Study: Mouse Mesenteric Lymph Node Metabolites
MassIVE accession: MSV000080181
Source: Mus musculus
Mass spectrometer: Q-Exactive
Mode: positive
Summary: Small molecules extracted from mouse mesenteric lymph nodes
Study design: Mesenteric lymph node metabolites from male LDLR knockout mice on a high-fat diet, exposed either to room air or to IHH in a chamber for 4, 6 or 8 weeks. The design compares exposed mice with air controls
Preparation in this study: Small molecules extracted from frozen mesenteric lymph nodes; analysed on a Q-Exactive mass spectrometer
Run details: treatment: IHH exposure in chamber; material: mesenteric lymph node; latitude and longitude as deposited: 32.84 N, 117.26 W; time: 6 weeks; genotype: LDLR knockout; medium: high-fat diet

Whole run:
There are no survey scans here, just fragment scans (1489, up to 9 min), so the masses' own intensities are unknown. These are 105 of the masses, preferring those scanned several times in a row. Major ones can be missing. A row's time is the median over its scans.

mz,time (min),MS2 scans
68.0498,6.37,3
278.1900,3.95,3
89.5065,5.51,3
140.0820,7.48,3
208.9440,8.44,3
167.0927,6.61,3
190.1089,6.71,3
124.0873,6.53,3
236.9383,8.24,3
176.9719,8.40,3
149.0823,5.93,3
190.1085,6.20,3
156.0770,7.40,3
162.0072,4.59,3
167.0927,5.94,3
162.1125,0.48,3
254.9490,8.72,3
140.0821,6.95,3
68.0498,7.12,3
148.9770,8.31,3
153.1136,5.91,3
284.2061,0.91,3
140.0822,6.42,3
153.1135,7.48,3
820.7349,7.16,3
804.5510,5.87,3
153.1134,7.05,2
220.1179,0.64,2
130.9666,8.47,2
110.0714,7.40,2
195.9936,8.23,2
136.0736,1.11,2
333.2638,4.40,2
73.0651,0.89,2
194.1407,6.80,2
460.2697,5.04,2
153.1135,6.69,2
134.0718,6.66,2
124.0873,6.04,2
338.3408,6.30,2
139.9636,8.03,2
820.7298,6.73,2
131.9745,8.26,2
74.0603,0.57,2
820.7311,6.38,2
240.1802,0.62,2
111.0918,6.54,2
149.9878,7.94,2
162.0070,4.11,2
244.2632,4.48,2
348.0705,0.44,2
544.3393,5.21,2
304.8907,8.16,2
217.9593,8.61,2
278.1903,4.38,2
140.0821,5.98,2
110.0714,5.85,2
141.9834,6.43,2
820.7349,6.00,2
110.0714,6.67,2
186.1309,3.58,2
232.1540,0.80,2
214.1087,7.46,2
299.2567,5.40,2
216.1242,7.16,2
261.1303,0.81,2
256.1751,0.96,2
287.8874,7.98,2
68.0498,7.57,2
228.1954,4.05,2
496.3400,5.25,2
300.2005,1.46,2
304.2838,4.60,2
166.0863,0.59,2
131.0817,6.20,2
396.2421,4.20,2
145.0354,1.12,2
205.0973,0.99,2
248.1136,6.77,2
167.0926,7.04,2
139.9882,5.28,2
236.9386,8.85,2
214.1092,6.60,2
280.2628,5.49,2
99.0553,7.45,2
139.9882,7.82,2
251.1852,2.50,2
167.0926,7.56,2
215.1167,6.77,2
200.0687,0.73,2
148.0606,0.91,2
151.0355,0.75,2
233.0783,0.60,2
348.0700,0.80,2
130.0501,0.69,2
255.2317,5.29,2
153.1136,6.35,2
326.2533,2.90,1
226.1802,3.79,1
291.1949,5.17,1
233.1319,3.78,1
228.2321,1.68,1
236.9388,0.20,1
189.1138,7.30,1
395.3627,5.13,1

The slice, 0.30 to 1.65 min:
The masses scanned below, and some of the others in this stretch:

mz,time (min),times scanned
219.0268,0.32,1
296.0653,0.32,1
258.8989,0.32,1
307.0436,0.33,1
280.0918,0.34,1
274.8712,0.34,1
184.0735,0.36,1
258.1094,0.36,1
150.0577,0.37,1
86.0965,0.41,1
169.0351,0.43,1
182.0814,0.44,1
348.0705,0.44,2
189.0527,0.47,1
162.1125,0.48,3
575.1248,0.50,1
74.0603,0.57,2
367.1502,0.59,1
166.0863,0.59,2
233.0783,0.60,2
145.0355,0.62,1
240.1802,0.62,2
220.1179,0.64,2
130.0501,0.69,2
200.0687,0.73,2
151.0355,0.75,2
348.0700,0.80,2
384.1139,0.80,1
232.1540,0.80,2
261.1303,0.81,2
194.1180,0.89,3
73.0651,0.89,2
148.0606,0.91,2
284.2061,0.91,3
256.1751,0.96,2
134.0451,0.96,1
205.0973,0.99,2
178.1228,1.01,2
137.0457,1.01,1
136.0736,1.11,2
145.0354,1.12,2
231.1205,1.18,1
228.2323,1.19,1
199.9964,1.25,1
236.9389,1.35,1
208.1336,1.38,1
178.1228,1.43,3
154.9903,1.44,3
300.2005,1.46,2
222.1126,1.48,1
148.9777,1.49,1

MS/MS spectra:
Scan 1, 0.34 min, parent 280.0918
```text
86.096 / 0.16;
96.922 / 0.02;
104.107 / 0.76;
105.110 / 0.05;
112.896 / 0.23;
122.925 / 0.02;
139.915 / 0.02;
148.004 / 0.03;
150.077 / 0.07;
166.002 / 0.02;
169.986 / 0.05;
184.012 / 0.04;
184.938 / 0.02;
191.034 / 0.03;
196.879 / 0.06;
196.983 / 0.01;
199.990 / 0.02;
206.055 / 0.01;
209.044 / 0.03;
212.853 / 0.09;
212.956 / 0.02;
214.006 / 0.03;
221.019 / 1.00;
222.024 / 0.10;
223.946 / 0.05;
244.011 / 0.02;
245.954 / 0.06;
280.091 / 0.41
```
[M+Na]+ of C8H20NO6P: Glycero-3-phosphocholine, C[N+](C)(C)CCOP(=O)([O-])OCC(O)CO. Likely class: Glycerophospholipids.
Peaks: 280.091 precursor; 221.019 C5H11NaO6P+ (piece *CCOP(=O)([O-])OCC(O)CO); 104.107 C5H14NO+ choline; 86.096 C5H12N+
Possible structures for C8H20NO6P [M+Na]+ (probability): Glycero-3-phosphocholine, C[N+](C)(C)CCOP(=O)([O-])OCC(O)CO 93%; other 7%

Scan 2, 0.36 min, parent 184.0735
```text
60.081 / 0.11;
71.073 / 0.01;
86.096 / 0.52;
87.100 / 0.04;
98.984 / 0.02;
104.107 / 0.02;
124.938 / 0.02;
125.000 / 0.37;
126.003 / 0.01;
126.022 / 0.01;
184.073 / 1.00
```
[M]+, C5H15NO4P, C[N+](C)(C)CCOP(=O)(O)O, Phosphocholine [level 2].
Peaks: 184.073 precursor; 125.000 C2H6O4P+; 104.107 C5H14NO+ choline; 98.984 H4O4P+; 86.096 C5H12N+; 60.081 C3H10N+ protonated trimethylamine

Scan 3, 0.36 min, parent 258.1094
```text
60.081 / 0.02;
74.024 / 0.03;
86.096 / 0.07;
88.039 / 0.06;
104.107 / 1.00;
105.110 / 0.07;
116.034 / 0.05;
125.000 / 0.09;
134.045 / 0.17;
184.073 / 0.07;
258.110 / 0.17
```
Elutes with scan 1, and the two masses fit one molecule, C8H20NO6P, as [M+Na]+ there and [M+H]+ here. From this scan alone: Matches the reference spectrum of Glycero-3-phosphocholine. Formula C8H21NO6P, ion [M]+, structure [N+](C)(C)(C)CCOP(=O)(O)OCC(O)CO.
Peaks: 258.110 precursor; 184.073 C5H15NO4P+; 125.000 C2H6O4P+; 104.107 C5H14NO+; 86.096 C5H12N+; 60.081 C3H10N+

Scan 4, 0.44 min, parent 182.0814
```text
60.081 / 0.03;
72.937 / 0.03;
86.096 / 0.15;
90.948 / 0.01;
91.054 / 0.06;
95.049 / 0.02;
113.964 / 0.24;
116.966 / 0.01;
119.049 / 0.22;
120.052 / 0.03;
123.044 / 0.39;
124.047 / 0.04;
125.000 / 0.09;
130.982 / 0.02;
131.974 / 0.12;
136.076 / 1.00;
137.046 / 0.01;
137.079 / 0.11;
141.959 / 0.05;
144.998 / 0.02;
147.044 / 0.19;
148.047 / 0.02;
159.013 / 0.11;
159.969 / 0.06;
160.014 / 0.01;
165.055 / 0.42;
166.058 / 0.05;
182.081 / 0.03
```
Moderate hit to Tyrosine, NC(Cc1ccc(O)cc1)C(=O)O; C9H11NO3 as [M+H]+. The formula is firmer than the structure.
Peaks: 182.081 precursor; 165.055 C9H9O3+; 147.044 C9H7O2+; 136.076 C8H10NO+; 123.044 C7H7O2+; 119.049 C8H7O+; 95.049 C6H7O+; 91.054 C7H7+

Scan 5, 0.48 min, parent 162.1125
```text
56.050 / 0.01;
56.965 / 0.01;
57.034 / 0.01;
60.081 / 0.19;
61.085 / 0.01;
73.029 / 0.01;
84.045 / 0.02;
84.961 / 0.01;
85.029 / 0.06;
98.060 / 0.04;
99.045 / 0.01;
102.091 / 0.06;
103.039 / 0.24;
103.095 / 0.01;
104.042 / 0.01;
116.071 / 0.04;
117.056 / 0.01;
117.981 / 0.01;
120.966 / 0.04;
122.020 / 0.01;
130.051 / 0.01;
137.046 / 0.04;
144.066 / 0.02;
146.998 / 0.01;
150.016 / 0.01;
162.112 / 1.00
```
The ion is C7H16NO3+.
Peaks: 162.112 precursor; 116.071 C5H10NO2+; 103.039 C4H7O3+; 102.091 C5H12NO+; 98.060 C5H8NO+; 85.029 C4H5O2+; 84.045 C4H6NO+; 60.081 C3H10N+

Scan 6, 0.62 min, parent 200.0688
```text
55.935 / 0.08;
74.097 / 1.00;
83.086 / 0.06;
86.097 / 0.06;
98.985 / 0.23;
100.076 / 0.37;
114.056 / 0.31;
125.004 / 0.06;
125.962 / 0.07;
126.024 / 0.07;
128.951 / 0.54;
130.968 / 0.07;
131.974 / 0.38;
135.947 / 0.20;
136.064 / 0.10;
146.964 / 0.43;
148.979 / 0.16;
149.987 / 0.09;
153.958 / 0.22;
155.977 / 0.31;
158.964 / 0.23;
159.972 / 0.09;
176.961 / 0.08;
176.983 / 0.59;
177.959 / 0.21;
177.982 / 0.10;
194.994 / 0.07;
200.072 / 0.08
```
By mass alone: 86.097 C5H12N+, 74.097 C4H12N+.

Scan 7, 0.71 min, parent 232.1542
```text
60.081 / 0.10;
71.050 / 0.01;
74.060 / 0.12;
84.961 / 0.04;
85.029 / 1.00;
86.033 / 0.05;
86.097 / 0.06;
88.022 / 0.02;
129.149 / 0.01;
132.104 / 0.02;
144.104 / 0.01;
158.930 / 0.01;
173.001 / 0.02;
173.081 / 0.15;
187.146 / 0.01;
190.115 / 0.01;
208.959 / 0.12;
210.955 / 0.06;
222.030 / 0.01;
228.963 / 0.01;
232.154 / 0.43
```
acylcarnitine; CAR 4:0; C11H21NO4; [M+H]+.
Peaks: 232.154 precursor; 173.081 C8H13O4+; 86.097 C5H12N+; 85.029 C4H5O2+; 74.060 C3H8NO+; 60.081 C3H10N+

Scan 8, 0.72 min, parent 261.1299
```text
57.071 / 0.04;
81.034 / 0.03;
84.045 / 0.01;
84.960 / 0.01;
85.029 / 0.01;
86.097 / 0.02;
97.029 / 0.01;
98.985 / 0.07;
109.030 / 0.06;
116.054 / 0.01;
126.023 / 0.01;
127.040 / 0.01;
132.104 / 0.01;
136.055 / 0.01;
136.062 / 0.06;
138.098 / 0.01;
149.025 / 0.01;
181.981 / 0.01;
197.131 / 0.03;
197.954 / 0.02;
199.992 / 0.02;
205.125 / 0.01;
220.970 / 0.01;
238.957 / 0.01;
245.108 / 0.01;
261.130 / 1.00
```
By mass alone: 81.034 C5H5O+, 57.071 C4H9+.

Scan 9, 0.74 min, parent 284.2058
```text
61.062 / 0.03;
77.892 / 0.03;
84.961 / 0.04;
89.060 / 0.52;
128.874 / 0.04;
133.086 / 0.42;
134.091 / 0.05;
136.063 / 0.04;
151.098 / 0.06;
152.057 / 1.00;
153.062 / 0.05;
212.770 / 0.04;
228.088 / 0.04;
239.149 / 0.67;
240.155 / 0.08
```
Best ion formula, uncertain: C12H30NO6+.
Peaks: 239.149 C10H23O6+; 133.086 C6H13O3+; 89.060 C4H9O2+
Possible structures for C12H26O6 [M+NH4]+ (probability): 3,6,9,12,15-Pentaoxaheptadecan-1-ol, CCOCCOCCOCCOCCOCCO 26%; other 74%

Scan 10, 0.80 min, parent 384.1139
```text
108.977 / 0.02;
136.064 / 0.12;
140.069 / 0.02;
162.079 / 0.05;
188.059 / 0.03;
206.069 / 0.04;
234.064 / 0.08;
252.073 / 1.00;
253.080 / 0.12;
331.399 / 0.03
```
S-N6-succinyladenosine, C14H17N5O8, [M+H]+, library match (level 2). SMILES O=C(O)CC(Nc1ncnc2c1ncn2C1OC(CO)C(O)C1O)C(=O)O.
Peaks: 252.073 C9H10N5O4+ (piece *n1cnc2c(NC(CC(=O)O)C(=O)O)ncnc21); 136.064 C7H8N2O+•

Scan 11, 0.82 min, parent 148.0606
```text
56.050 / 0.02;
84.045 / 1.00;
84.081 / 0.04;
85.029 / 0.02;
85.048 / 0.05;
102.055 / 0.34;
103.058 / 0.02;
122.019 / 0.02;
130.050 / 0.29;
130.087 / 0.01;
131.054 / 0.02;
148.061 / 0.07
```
Neutral formula C5H9NO4 ([M+H]+); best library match glutamic acid, SMILES C(CC(=O)O)C(N)C(=O)O. (Organic acids and derivatives > Carboxylic acids and derivatives).
Peaks: 148.061 precursor; 130.050 C5H8NO3+; 102.055 C4H8NO2+; 85.029 C4H5O2+; 84.045 C4H6NO+; 56.050 C3H6N+

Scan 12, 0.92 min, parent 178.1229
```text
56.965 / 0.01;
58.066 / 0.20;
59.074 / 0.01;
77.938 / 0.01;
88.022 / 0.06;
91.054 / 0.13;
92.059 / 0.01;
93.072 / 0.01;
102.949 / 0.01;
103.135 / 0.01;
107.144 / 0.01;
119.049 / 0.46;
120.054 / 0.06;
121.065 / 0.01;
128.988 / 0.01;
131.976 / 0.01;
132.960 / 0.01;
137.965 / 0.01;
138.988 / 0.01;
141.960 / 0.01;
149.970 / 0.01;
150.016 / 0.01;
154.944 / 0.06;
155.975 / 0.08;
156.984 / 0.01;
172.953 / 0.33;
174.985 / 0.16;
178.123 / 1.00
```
The ion is C11H16NO+. Likely class: Benzene and substituted derivatives.
Peaks: 178.123 precursor; 119.049 C8H7O+; 91.054 C7H7+; 58.066 C3H8N+
Possible structures for C11H16NO [M]+ (probability): (2-formylphenyl)methyl-trimethylazanium, C[N+](C)(C)Cc1ccccc1C=O 28%; (3-formylphenyl)methyl-trimethylazanium, C[N+](C)(C)Cc1cccc(C=O)c1 22%; trimethyl(phenacyl)azanium, C[N+](C)(C)CC(=O)c1ccccc1 10%; other 40%

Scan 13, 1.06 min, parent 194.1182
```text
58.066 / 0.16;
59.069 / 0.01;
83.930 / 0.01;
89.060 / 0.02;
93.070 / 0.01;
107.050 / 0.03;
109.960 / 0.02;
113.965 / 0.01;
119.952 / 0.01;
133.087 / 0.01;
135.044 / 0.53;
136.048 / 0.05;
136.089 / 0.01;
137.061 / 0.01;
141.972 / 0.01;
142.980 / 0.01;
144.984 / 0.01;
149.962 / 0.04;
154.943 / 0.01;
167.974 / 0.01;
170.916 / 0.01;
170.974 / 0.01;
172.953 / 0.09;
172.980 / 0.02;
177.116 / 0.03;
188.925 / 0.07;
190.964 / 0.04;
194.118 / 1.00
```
The ion is C11H16NO2+.
Peaks: 194.118 precursor; 135.044 C8H7O2+; 58.066 C3H8N+
Possible structures for C11H16NO2 [M]+ (probability): (4-carboxyphenyl)methyl-trimethylazanium, C[N+](C)(C)Cc1ccc(C(=O)O)cc1 15%; C[N+](C)(C)CC(=O)c1ccc(O)cc1 (in silico) 7%; other 78%

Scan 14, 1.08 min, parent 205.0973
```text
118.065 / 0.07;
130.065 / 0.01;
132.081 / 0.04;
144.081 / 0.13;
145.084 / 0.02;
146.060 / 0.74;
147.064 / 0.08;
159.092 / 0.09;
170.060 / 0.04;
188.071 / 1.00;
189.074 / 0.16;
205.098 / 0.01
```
[M+H]+, C11H12N2O2, C(c1c[nH]c2ccccc12)C(N)C(=O)O, Tryptophan [level 2] Alternative with the same formula: O=C(O)CNCc1c[nH]c2ccccc12.
Peaks: 205.098 precursor; 188.071 C11H10NO2+; 170.060 C11H8NO+; 159.092 C10H11N2+; 146.060 C9H8NO+; 144.081 C10H10N+; 132.081 C9H10N+; 130.065 C9H8N+; 118.065 C8H8N+

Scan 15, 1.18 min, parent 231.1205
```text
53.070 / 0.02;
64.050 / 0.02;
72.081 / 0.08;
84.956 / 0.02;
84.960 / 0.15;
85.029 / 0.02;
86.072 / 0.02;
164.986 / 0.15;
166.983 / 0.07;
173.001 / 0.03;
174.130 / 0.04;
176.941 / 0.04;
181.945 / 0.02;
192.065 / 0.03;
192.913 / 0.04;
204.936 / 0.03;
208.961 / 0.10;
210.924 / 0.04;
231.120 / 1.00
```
By mass alone: 72.081 C4H10N+.

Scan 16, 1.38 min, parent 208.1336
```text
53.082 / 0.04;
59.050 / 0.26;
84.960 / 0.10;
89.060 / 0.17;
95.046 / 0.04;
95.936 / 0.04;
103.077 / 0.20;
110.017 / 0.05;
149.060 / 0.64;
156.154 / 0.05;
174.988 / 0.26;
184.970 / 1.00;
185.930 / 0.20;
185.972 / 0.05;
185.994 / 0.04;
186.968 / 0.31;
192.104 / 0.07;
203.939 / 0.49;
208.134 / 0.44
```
Best ion formula, uncertain: C12H18NO2+. Some main peaks are unassigned, so the spectrum may be mixed.

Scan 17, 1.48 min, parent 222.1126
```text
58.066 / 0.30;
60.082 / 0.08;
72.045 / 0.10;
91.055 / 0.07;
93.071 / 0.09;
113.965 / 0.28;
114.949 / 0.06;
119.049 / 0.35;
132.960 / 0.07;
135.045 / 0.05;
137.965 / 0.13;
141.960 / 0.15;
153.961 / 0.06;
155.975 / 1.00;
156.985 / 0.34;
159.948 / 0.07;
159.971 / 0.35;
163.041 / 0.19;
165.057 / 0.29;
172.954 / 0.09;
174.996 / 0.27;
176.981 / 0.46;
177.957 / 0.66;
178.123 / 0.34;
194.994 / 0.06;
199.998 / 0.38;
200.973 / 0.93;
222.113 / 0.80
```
The ion is C12H16NO3+. A better scan would help confirm this. Some main peaks are unassigned, so the spectrum may be mixed.

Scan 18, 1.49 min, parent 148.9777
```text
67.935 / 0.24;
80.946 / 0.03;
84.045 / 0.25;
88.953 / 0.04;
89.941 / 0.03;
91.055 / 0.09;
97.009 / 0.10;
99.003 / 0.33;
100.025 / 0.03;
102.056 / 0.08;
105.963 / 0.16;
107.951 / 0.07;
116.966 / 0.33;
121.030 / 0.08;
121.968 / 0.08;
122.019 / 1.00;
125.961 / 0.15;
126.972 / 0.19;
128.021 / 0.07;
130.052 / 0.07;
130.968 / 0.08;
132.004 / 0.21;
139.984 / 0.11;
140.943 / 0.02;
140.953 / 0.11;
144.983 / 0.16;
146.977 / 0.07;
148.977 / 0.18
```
Reads as inorganic or metal-containing ion.

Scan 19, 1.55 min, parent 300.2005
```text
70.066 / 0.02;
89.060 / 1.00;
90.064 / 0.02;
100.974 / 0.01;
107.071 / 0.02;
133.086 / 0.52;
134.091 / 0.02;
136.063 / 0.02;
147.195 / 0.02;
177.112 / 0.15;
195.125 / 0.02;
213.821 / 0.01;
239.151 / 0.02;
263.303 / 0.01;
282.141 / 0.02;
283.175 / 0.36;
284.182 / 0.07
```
[M+NH4]+ of C12H26O7: Hexaethylene glycol, OCCOCCOCCOCCOCCOCCO. Likely class: Organooxygen compounds.
Peaks: 283.175 C12H27O7+; 133.086 C6H13O3+ (piece *CCOCCOCCO); 89.060 C4H9O2+ (piece *CCOCCO)
Possible structures for C12H26O7 [M+NH4]+ (probability): Hexaethylene glycol, OCCOCCOCCOCCOCCOCCO 94%; other 6%

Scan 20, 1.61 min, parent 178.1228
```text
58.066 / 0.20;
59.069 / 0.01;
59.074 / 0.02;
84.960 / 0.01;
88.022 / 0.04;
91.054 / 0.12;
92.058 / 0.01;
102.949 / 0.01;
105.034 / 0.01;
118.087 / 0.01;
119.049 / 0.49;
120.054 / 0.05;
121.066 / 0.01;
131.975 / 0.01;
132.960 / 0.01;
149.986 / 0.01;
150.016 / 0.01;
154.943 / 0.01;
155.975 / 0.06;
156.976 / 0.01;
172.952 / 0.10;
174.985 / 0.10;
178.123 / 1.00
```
The ion is C11H16NO+. A better scan would help confirm this.
Peaks: 178.123 precursor; 119.049 C8H7O+; 91.054 C7H7+; 58.066 C3H8N+
Possible structures for C11H16NO [M]+ (probability): (2-formylphenyl)methyl-trimethylazanium, C[N+](C)(C)Cc1ccccc1C=O 25%; (3-formylphenyl)methyl-trimethylazanium, C[N+](C)(C)Cc1cccc(C=O)c1 20%; trimethyl(phenacyl)azanium, C[N+](C)(C)CC(=O)c1ccccc1 9%; other 46%

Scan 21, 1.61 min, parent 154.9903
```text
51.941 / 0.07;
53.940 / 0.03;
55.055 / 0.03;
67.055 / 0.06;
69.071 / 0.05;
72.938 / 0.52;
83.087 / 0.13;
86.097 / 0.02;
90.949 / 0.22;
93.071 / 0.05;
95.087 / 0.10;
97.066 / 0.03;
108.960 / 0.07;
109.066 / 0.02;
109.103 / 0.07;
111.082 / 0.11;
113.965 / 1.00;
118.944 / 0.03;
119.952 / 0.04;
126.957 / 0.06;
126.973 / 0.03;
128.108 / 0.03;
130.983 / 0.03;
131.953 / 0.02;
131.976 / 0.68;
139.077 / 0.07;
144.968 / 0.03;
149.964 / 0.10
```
Reads as inorganic or metal-containing ion.

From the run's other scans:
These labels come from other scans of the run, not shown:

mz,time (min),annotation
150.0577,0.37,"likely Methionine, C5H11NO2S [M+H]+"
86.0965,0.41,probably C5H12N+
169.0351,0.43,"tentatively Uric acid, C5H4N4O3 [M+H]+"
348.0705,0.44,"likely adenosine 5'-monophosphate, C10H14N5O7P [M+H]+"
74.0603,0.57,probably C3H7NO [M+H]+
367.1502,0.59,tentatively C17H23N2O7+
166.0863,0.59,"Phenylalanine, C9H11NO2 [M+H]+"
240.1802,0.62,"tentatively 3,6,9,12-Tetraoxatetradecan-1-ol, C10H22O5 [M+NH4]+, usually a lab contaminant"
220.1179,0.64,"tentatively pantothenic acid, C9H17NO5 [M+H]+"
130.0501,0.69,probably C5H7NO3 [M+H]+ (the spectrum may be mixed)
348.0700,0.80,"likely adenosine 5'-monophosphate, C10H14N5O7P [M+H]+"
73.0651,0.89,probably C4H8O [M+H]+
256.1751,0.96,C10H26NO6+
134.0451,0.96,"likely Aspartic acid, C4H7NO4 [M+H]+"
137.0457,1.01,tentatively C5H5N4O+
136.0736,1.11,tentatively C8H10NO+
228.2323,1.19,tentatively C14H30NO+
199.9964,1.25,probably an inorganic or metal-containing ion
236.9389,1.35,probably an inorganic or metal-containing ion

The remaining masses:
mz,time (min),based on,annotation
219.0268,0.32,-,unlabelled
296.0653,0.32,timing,probably [M+K]+ of the molecule that gives 280.0918 (Glycero-3-phosphocholine)
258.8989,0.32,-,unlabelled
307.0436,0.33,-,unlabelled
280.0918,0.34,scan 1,"Glycero-3-phosphocholine, C8H20NO6P [M+Na]+"
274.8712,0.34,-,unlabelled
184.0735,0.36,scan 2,"putatively Phosphocholine, C5H15NO4P [M]+"
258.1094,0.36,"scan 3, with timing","putatively Glycero-3-phosphocholine, C8H21NO6P [M]+, though it may just be [M+H]+ of the molecule that gives 280.0918 (Glycero-3-phosphocholine)"
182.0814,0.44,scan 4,"tentatively Tyrosine or an isomer, C9H11NO3 [M+H]+"
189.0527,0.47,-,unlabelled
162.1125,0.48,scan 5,C7H16NO3+
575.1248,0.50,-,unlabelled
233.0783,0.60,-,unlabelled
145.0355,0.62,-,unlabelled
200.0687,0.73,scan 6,unlabelled
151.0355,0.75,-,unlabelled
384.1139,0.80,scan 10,"putatively S-N6-succinyladenosine, C14H17N5O8 [M+H]+"
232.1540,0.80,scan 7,"CAR 4:0, C11H21NO4 [M+H]+"
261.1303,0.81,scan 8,unlabelled
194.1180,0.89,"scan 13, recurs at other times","C11H16NO2+ (perhaps background, or a peak's tail)"
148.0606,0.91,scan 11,"putatively glutamic acid, C5H9NO4 [M+H]+"
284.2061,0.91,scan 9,tentatively C12H30NO6+
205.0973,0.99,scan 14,"putatively Tryptophan or an isomer, C11H12N2O2 [M+H]+"
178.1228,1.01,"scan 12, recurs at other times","C11H16NO+ (perhaps background, or a peak's tail)"
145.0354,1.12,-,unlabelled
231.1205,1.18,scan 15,unlabelled
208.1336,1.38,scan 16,tentatively C12H18NO2+ (the spectrum may be mixed)
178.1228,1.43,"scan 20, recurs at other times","probably C11H16NO+ (perhaps background, or a peak's tail)"
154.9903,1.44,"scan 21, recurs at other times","probably an inorganic or metal-containing ion (perhaps background, or a peak's tail)"
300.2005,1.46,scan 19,"Hexaethylene glycol, C12H26O7 [M+NH4]+, usually a lab contaminant"
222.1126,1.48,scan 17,probably C12H16NO3+ (the spectrum may be mixed)
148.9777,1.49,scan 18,probably an inorganic or metal-containing ion

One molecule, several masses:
- At 0.34 min, 2 masses probably come from one molecule, Glycero-3-phosphocholine (C8H20NO6P): 280.0918 [M+Na]+ and 296.0653 [M+K]+.